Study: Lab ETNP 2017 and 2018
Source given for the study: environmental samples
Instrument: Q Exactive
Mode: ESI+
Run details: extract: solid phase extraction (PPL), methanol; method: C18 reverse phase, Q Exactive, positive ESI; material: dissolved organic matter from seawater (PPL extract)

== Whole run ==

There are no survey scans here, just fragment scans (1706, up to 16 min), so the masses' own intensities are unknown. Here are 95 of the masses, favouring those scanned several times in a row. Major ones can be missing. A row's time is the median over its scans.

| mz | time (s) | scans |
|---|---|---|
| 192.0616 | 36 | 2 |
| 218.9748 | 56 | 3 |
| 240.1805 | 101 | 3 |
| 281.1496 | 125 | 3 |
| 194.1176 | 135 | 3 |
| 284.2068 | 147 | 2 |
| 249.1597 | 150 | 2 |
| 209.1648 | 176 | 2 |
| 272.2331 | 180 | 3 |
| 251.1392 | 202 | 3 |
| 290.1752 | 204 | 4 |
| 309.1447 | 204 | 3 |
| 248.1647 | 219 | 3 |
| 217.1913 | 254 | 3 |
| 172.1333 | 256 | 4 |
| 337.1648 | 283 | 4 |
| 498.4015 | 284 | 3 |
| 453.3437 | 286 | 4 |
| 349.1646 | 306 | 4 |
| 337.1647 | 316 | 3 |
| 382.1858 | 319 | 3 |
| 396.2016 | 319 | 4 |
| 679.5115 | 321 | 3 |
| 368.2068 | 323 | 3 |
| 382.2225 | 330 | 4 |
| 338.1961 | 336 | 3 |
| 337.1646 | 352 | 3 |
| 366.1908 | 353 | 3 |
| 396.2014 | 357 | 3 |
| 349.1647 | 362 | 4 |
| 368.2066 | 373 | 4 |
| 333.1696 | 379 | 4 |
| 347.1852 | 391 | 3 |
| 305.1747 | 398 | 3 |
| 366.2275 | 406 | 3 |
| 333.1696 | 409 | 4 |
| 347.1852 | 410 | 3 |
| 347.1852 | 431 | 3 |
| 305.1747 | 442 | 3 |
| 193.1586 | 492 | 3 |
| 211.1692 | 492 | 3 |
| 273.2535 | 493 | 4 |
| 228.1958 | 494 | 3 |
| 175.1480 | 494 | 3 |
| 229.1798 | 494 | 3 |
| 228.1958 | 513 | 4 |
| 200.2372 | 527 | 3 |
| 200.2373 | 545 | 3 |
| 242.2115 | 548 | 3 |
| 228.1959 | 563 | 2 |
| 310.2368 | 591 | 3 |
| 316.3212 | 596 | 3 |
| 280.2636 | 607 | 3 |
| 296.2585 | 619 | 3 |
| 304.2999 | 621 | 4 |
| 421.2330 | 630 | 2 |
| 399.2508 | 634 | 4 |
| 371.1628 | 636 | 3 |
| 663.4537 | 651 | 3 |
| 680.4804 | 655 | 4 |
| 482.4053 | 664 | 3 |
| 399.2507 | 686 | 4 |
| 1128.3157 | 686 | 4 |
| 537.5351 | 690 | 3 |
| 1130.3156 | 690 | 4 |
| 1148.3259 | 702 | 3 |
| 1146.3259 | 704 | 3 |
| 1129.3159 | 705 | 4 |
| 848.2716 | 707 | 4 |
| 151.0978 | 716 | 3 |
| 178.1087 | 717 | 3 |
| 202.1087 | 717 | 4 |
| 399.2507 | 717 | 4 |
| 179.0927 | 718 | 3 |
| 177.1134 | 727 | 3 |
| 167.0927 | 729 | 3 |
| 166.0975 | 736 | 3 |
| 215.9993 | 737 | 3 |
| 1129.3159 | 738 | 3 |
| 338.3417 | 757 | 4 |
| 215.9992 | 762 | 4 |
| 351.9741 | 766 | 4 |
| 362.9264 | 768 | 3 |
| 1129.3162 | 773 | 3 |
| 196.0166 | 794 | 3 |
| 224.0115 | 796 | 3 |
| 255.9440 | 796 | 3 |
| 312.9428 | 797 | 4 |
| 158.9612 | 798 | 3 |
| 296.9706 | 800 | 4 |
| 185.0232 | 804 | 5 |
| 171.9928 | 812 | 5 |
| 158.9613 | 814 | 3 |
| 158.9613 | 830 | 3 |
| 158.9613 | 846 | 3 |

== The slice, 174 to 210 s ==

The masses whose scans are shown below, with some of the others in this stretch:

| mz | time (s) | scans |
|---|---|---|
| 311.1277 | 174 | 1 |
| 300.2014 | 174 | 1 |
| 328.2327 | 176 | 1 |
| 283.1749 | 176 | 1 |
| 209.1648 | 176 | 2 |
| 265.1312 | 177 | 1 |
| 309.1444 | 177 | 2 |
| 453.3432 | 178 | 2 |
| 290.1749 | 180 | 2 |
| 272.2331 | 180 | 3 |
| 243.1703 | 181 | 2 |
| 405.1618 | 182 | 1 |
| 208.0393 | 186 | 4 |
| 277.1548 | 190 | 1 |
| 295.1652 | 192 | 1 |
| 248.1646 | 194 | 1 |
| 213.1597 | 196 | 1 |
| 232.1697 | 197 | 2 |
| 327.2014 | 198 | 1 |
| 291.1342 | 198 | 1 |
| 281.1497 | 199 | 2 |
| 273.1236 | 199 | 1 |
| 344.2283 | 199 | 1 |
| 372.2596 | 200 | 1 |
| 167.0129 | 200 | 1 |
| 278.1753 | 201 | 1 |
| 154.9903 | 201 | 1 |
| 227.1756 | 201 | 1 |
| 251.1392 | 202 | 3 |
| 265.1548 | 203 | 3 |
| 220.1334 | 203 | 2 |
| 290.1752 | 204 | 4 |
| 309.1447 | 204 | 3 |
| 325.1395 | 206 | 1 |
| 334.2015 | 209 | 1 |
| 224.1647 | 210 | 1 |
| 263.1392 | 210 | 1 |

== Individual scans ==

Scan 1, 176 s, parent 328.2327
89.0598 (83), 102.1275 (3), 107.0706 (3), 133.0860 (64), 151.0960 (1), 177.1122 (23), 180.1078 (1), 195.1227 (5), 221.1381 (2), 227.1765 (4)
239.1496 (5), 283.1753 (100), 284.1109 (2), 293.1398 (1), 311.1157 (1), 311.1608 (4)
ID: Tentatively CCOCCOCCOCCOCCOCCOCCO (C14H30O7, [M+NH4]+). Likely class: Organooxygen compounds.
Candidates for C14H30O7 [M+NH4]+, with the chance of each: CCOCCOCCOCCOCCOCCOCCO: 63%; not listed: 37%
Peaks: 89.0598 C4H9O2+; 133.0860 C6H13O3+; 177.1122 C8H17O4+; 195.1227 C8H19O5+; 239.1496 C10H23O6+ (C4H11NO lost); 283.1753 C12H27O7+ (C2H7N lost)

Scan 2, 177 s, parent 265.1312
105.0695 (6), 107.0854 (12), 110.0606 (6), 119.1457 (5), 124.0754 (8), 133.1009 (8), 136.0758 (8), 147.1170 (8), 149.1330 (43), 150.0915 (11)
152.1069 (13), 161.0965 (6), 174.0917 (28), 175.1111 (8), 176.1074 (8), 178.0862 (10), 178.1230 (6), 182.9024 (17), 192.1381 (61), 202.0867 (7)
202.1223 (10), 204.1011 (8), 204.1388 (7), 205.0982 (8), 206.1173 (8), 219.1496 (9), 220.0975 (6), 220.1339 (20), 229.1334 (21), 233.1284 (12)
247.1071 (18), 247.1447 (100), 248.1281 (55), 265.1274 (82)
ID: By mass alone: 152.1069 C9H14NO+, 150.0915 C9H12NO+, 149.1330 C11H17+, 147.1170 C11H15+, 136.0758 C8H10NO+, 133.1009 C10H13+, 124.0754 C7H10NO+, 110.0606 C6H8NO+, 107.0854 C8H11+, 105.0695 C8H9+.

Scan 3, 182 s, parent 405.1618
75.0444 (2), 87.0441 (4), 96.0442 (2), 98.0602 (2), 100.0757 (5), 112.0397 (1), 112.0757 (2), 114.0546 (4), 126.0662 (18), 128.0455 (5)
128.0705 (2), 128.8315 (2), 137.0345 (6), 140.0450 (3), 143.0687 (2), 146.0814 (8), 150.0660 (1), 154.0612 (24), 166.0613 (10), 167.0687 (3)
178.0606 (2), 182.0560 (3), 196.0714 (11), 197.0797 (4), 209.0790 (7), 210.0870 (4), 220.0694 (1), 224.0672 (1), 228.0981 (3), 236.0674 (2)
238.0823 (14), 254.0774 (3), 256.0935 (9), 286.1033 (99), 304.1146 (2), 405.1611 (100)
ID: By mass alone: 154.0612 C6H8N3O2+, 146.0814 C6H12NO3+, 126.0662 C5H8N3O+, 100.0757 C5H10NO+. Formula candidates: C15H25N4O9+ 0.38.

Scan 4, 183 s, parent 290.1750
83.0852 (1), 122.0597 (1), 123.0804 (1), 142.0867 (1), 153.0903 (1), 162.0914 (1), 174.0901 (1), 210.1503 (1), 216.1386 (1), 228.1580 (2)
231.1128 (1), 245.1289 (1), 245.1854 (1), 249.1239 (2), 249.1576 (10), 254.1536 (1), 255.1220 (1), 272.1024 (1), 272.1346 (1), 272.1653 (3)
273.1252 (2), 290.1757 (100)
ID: Ion formula probably C17H24NO3+.

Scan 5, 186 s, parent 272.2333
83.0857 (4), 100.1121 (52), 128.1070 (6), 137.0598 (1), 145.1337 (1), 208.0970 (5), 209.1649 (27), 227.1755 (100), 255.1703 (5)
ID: Mass differences fit C2H7N to 227.1755. Formula candidates: C14H30N3O2+ 0.81. The first would be C14H29N3O2 as [M+H]+. Under C14H30N3O2+: assigned ions: 227.1755 C12H23N2O2+, 209.1649 C12H21N2O+, 128.1070 C7H14NO+, 100.1121 C6H14N+.

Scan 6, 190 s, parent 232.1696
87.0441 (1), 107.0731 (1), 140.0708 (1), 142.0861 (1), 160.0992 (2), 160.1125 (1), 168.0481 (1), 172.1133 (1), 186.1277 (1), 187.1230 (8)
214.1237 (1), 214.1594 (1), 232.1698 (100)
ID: Ion formula probably C15H22NO+. A better scan would help confirm this.

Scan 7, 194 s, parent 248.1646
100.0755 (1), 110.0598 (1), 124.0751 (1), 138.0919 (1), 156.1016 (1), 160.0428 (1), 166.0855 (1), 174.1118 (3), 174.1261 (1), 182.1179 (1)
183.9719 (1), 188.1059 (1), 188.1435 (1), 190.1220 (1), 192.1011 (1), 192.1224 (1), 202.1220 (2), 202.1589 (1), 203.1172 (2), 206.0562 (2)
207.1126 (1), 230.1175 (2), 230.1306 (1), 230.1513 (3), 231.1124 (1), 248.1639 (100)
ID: Ion formula C15H22NO2+; adduct and structure open.

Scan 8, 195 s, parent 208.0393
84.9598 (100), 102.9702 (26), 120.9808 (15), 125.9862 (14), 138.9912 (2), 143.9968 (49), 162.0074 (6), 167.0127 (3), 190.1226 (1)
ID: Likely calcium adduct ion: CaC7H10N3O2+.

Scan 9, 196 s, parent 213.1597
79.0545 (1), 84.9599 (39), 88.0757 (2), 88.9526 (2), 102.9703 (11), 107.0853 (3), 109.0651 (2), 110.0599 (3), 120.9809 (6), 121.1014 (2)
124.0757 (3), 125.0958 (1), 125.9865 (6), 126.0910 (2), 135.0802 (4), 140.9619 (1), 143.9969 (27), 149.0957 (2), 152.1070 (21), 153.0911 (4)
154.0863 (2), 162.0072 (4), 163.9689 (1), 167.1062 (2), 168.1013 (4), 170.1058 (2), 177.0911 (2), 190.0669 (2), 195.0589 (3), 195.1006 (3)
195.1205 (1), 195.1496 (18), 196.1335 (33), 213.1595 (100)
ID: Ion formula C11H21N2O2+; adduct and structure open.

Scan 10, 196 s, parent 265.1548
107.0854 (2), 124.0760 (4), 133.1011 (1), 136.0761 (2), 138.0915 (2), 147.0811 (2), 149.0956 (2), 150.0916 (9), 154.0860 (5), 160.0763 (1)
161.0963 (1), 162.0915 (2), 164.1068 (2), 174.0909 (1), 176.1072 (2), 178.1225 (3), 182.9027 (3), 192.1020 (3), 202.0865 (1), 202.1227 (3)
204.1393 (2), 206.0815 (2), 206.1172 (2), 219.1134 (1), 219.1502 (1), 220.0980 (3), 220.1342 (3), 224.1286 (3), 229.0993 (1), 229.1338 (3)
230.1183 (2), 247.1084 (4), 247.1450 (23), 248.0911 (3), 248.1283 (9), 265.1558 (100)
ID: Ion formula C14H21N2O3+; adduct and structure open.
Peaks: 107.0854 C8H11+; 124.0760 C7H10NO+; 133.1011 C10H13+; 136.0761 C8H10NO+; 138.0915 C8H12NO+; 147.0811 C10H11O+; 149.0956 C10H13O+; 150.0916 C9H12NO+; 154.0860 C8H12NO2+; 160.0763 C10H10NO+; 161.0963 C11H13O+; 162.0915 C10H12NO+; 164.1068 C10H14NO+; 174.0909 C11H12NO+ (C3H9NO2 lost); 176.1072 C11H14NO+ (C3H7NO2 lost); 178.1225 C11H16NO+ (C3H5NO2 lost); 192.1020 C11H14NO2+ (C3H7NO lost); 202.0865 C12H12NO2+; 202.1227 C13H16NO+ (CH5NO2 lost); 204.1393 C13H18NO+ (CH3NO2 lost); 206.0815 C11H12NO3+ (C3H9N lost); 206.1172 C12H16NO2+ (C2H5NO lost); 219.1134 C12H15N2O2+ (C2H6O lost); 219.1502 C13H19N2O+ (CH2O2 lost); 220.0980 C12H14NO3+ (C2H7N lost); 220.1342 C13H18NO2+ (CH3NO lost); 224.1286 C12H18NO3+ (C2H3N lost); 229.1338 C14H17N2O+ (2 H2O lost); 230.1183 C14H16NO2+ (H2O + NH3 lost); 247.1450 C14H19N2O2+ (H2O lost); 248.1283 C14H18NO3+ (NH3 lost); 265.1558 precursor

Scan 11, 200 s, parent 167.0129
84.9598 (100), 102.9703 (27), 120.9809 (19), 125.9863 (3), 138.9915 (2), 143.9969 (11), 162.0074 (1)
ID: Likely inorganic or metal-containing ion.

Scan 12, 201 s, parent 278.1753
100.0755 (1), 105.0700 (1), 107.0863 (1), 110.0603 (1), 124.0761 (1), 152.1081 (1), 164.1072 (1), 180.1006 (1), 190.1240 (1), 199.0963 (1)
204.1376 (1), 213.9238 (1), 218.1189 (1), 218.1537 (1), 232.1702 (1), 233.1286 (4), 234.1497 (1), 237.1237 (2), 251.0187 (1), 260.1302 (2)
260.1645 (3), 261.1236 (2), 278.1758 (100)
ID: Ion formula C16H24NO3+; adduct and structure open.

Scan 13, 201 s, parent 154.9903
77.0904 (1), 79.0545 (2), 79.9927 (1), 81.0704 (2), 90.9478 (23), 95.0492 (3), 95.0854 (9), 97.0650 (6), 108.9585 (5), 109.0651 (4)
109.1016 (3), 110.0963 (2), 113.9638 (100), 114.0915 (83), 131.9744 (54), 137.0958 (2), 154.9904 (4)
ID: Likely iron adduct ion: FeC4H7N2O+.

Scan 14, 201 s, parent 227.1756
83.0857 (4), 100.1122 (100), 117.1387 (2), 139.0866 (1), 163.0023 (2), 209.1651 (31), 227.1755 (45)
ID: Ion formula C12H23N2O2+; adduct and structure open.
Peaks: 100.1122 C6H14N+; 209.1651 C12H21N2O+ (H2O lost); 227.1755 precursor

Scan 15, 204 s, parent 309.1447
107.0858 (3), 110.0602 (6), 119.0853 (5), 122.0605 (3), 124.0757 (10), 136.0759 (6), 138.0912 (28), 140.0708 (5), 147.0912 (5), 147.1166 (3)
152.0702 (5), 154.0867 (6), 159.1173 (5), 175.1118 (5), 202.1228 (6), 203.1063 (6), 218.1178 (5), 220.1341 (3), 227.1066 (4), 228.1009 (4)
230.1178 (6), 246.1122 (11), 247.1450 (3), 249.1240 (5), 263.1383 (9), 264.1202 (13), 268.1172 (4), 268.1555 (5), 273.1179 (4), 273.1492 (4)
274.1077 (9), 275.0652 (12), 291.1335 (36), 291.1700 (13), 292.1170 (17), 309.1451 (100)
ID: Ion formula C15H21N2O5+; adduct and structure open.
Peaks: 107.0858 C8H11+; 110.0602 C6H8NO+; 119.0853 C9H11+; 122.0605 C7H8NO+; 124.0757 C7H10NO+; 136.0759 C8H10NO+; 138.0912 C8H12NO+; 140.0708 C7H10NO2+; 147.0912 C9H11N2+; 147.1166 C11H15+; 152.0702 C8H10NO2+; 154.0867 C8H12NO2+; 159.1173 C12H15+; 175.1118 C12H15O+; 202.1228 C13H16NO+; 203.1063 C13H15O2+; 218.1178 C13H16NO2+ (C2H5NO3 lost); 220.1341 C13H18NO2+ (C2H3NO3 lost); 230.1178 C14H16NO2+ (CH5NO3 lost); 246.1122 C14H16NO3+ (CH5NO2 lost); 247.1450 C14H19N2O2+ (CH2O3 lost); 249.1240 C13H17N2O3+ (C2H4O2 lost); 263.1383 C14H19N2O3+ (CH2O2 lost); 268.1172 C13H18NO5+ (C2H3N lost); 274.1077 C15H16NO4+ (H2O + NH3 lost); 291.1335 C15H19N2O4+ (H2O lost); 309.1451 precursor

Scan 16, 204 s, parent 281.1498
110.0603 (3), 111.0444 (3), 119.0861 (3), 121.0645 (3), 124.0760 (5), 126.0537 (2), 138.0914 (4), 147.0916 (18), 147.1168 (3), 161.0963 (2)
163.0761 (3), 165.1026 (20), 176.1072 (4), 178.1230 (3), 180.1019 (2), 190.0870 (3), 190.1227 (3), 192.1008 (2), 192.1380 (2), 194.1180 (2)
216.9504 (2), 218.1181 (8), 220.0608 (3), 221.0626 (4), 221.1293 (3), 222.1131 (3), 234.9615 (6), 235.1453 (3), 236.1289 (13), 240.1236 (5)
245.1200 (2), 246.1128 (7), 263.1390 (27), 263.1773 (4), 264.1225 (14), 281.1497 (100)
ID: Ion formula probably C14H21N2O4+.
Peaks: 110.0603 C6H8NO+; 111.0444 C6H7O2+; 119.0861 C9H11+; 121.0645 C8H9O+; 124.0760 C7H10NO+; 138.0914 C8H12NO+; 147.0916 C9H11N2+; 147.1168 C11H15+; 161.0963 C11H13O+; 163.0761 C10H11O2+; 165.1026 C9H13N2O+; 176.1072 C11H14NO+; 178.1230 C11H16NO+; 180.1019 C10H14NO2+; 190.0870 C11H12NO2+ (C3H9NO2 lost); 190.1227 C12H16NO+ (C2H5NO3 lost); 192.1380 C12H18NO+ (C2H3NO3 lost); 194.1180 C11H16NO2+ (C3H5NO2 lost); 218.1181 C13H16NO2+ (CH5NO2 lost); 221.1293 C12H17N2O2+ (C2H4O2 lost); 222.1131 C12H16NO3+ (C2H5NO lost); 236.1289 C13H18NO3+ (CH3NO lost); 240.1236 C12H18NO4+ (C2H3N lost); 246.1128 C14H16NO3+ (H2O + NH3 lost); 263.1390 C14H19N2O3+ (H2O lost); 264.1225 C14H18NO4+ (NH3 lost); 281.1497 precursor

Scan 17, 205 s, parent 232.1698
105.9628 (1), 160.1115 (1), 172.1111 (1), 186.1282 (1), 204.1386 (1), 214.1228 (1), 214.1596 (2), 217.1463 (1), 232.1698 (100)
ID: Ion formula C15H22NO+; adduct and structure open.
Peaks: 160.1115 C11H14N+ (C4H8O lost); 186.1282 C13H16N+ (C2H6O lost); 204.1386 C13H18NO+ (C2H4 lost); 214.1596 C15H20N+ (H2O lost); 217.1463 C14H19NO+•; 232.1698 precursor

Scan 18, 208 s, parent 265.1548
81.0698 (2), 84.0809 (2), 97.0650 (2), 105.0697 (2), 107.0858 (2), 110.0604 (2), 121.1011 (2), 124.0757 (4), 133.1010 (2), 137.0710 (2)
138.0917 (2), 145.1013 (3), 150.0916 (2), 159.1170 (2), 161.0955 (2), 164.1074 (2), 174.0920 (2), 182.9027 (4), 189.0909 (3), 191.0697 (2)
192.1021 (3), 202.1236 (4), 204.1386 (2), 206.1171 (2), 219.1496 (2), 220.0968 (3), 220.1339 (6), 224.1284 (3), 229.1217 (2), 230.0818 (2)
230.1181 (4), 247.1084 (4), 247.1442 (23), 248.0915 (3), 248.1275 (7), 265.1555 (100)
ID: Ion formula C14H21N2O3+; adduct and structure open.
Peaks: 81.0698 C6H9+; 84.0809 C5H10N+; 97.0650 C6H9O+; 105.0697 C8H9+; 107.0858 C8H11+; 110.0604 C6H8NO+; 121.1011 C9H13+; 124.0757 C7H10NO+; 133.1010 C10H13+; 137.0710 C7H9N2O+; 138.0917 C8H12NO+; 145.1013 C11H13+; 150.0916 C9H12NO+; 159.1170 C12H15+; 161.0955 C11H13O+; 164.1074 C10H14NO+; 174.0920 C11H12NO+ (C3H9NO2 lost); 189.0909 C12H13O2+ (C2H8N2O lost); 191.0697 C11H11O3+ (C3H10N2 lost); 192.1021 C11H14NO2+ (C3H7NO lost); 202.1236 C13H16NO+ (CH5NO2 lost); 204.1386 C13H18NO+ (CH3NO2 lost); 206.1171 C12H16NO2+ (C2H5NO lost); 219.1496 C13H19N2O+ (CH2O2 lost); 220.0968 C12H14NO3+ (C2H7N lost); 220.1339 C13H18NO2+ (CH3NO lost); 224.1284 C12H18NO3+ (C2H3N lost); 230.1181 C14H16NO2+ (H2O + NH3 lost); 247.1442 C14H19N2O2+ (H2O lost); 248.1275 C14H18NO3+ (NH3 lost); 265.1555 precursor

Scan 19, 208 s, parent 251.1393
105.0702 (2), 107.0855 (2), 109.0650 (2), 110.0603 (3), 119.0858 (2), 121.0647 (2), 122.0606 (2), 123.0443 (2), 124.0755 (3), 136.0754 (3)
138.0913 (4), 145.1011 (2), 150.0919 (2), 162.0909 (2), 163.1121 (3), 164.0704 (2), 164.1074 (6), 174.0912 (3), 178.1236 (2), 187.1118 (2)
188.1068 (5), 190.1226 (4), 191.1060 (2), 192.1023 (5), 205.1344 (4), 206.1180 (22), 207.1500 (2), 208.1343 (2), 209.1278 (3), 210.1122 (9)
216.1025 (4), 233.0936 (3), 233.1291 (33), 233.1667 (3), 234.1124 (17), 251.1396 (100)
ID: Ion C13H19N2O3+, likely [M+H]+ of C13H18N2O3; structure open.
Peaks: 105.0702 C8H9+; 107.0855 C8H11+; 109.0650 C7H9O+; 110.0603 C6H8NO+; 119.0858 C9H11+; 121.0647 C8H9O+; 122.0606 C7H8NO+; 123.0443 C7H7O2+; 124.0755 C7H10NO+; 136.0754 C8H10NO+; 138.0913 C8H12NO+; 145.1011 C11H13+; 150.0919 C9H12NO+; 162.0909 C10H12NO+ (C3H7NO2 lost); 163.1121 C11H15O+ (C2H4N2O2 lost); 164.0704 C9H10NO2+ (C4H9NO lost); 164.1074 C10H14NO+ (C3H5NO2 lost); 174.0912 C11H12NO+ (C2H7NO2 lost); 178.1236 C11H16NO+ (C2H3NO2 lost); 188.1068 C12H14NO+ (CH5NO2 lost); 190.1226 C12H16NO+ (CH3NO2 lost); 191.1060 C12H15O2+ (CH4N2O lost); 192.1023 C11H14NO2+ (C2H5NO lost); 205.1344 C12H17N2O+ (CH2O2 lost); 206.1180 C12H16NO2+ (CH3NO lost); 207.1500 C12H19N2O+ (CO2 lost); 208.1343 C12H18NO2+ (HNCO lost); 209.1278 C11H17N2O2+ (C2H2O lost); 210.1122 C11H16NO3+ (C2H3N lost); 216.1025 C13H14NO2+ (H2O + NH3 lost); 233.1291 C13H17N2O2+ (H2O lost); 234.1124 C13H16NO3+ (NH3 lost); 251.1396 precursor

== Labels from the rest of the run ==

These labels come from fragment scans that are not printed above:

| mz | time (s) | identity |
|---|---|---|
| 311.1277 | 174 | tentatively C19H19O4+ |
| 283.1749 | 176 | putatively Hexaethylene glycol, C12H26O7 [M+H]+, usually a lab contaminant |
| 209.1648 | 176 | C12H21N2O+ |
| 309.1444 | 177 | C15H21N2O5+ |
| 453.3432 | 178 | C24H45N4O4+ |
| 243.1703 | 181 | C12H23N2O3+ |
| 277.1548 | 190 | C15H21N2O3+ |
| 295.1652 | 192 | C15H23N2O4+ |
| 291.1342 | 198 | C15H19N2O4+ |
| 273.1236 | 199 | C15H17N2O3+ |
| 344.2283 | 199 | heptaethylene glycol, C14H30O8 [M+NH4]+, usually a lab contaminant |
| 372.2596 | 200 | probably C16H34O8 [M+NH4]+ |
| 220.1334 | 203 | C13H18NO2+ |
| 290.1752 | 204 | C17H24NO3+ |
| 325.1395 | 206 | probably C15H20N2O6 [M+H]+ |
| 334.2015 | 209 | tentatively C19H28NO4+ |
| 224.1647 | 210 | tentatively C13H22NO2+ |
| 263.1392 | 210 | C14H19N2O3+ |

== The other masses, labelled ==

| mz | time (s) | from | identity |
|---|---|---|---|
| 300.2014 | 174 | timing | probably [M+NH4]+ of the molecule that gives 283.1749 (putatively Hexaethylene glycol), usually a lab contaminant |
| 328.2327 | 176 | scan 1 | tentatively CCOCCOCCOCCOCCOCCOCCO, C14H30O7 [M+NH4]+, usually a lab contaminant |
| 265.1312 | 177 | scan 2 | unknown |
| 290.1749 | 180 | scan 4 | tentatively C17H24NO3+ |
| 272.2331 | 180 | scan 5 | unknown |
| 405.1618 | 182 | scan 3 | unknown |
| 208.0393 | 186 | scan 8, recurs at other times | probably a calcium adduct ion (perhaps background, or a peak's tail) |
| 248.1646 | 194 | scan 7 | probably C15H22NO2+ |
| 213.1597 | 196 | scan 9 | probably C11H21N2O2+ |
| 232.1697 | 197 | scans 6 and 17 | tentatively C15H22NO+ |
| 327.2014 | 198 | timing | probably [M+H]+ of the molecule that gives 344.2283 (heptaethylene glycol), usually a lab contaminant |
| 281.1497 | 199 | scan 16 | tentatively C14H21N2O4+ |
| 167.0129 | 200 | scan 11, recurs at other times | probably an inorganic or metal-containing ion (perhaps background, or a peak's tail) |
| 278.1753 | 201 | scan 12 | probably C16H24NO3+ |
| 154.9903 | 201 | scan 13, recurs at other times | probably an iron adduct ion (perhaps background, or a peak's tail) |
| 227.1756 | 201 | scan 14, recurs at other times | C12H23N2O2+ (perhaps background, or a peak's tail) |
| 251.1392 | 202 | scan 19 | probably C13H18N2O3 [M+H]+ |
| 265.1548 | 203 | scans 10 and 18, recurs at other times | C14H21N2O3+ (perhaps background, or a peak's tail) |
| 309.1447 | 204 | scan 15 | C15H21N2O5+ |

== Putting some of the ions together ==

- At 176 s, 2 masses probably come from one molecule, putatively Hexaethylene glycol (C12H26O7), usually a lab contaminant: 283.1749 [M+H]+ and 300.2014 [M+NH4]+.
- At 199 s, 2 masses probably come from one molecule, heptaethylene glycol (C14H30O8), usually a lab contaminant: 344.2283 [M+NH4]+ and 327.2014 [M+H]+.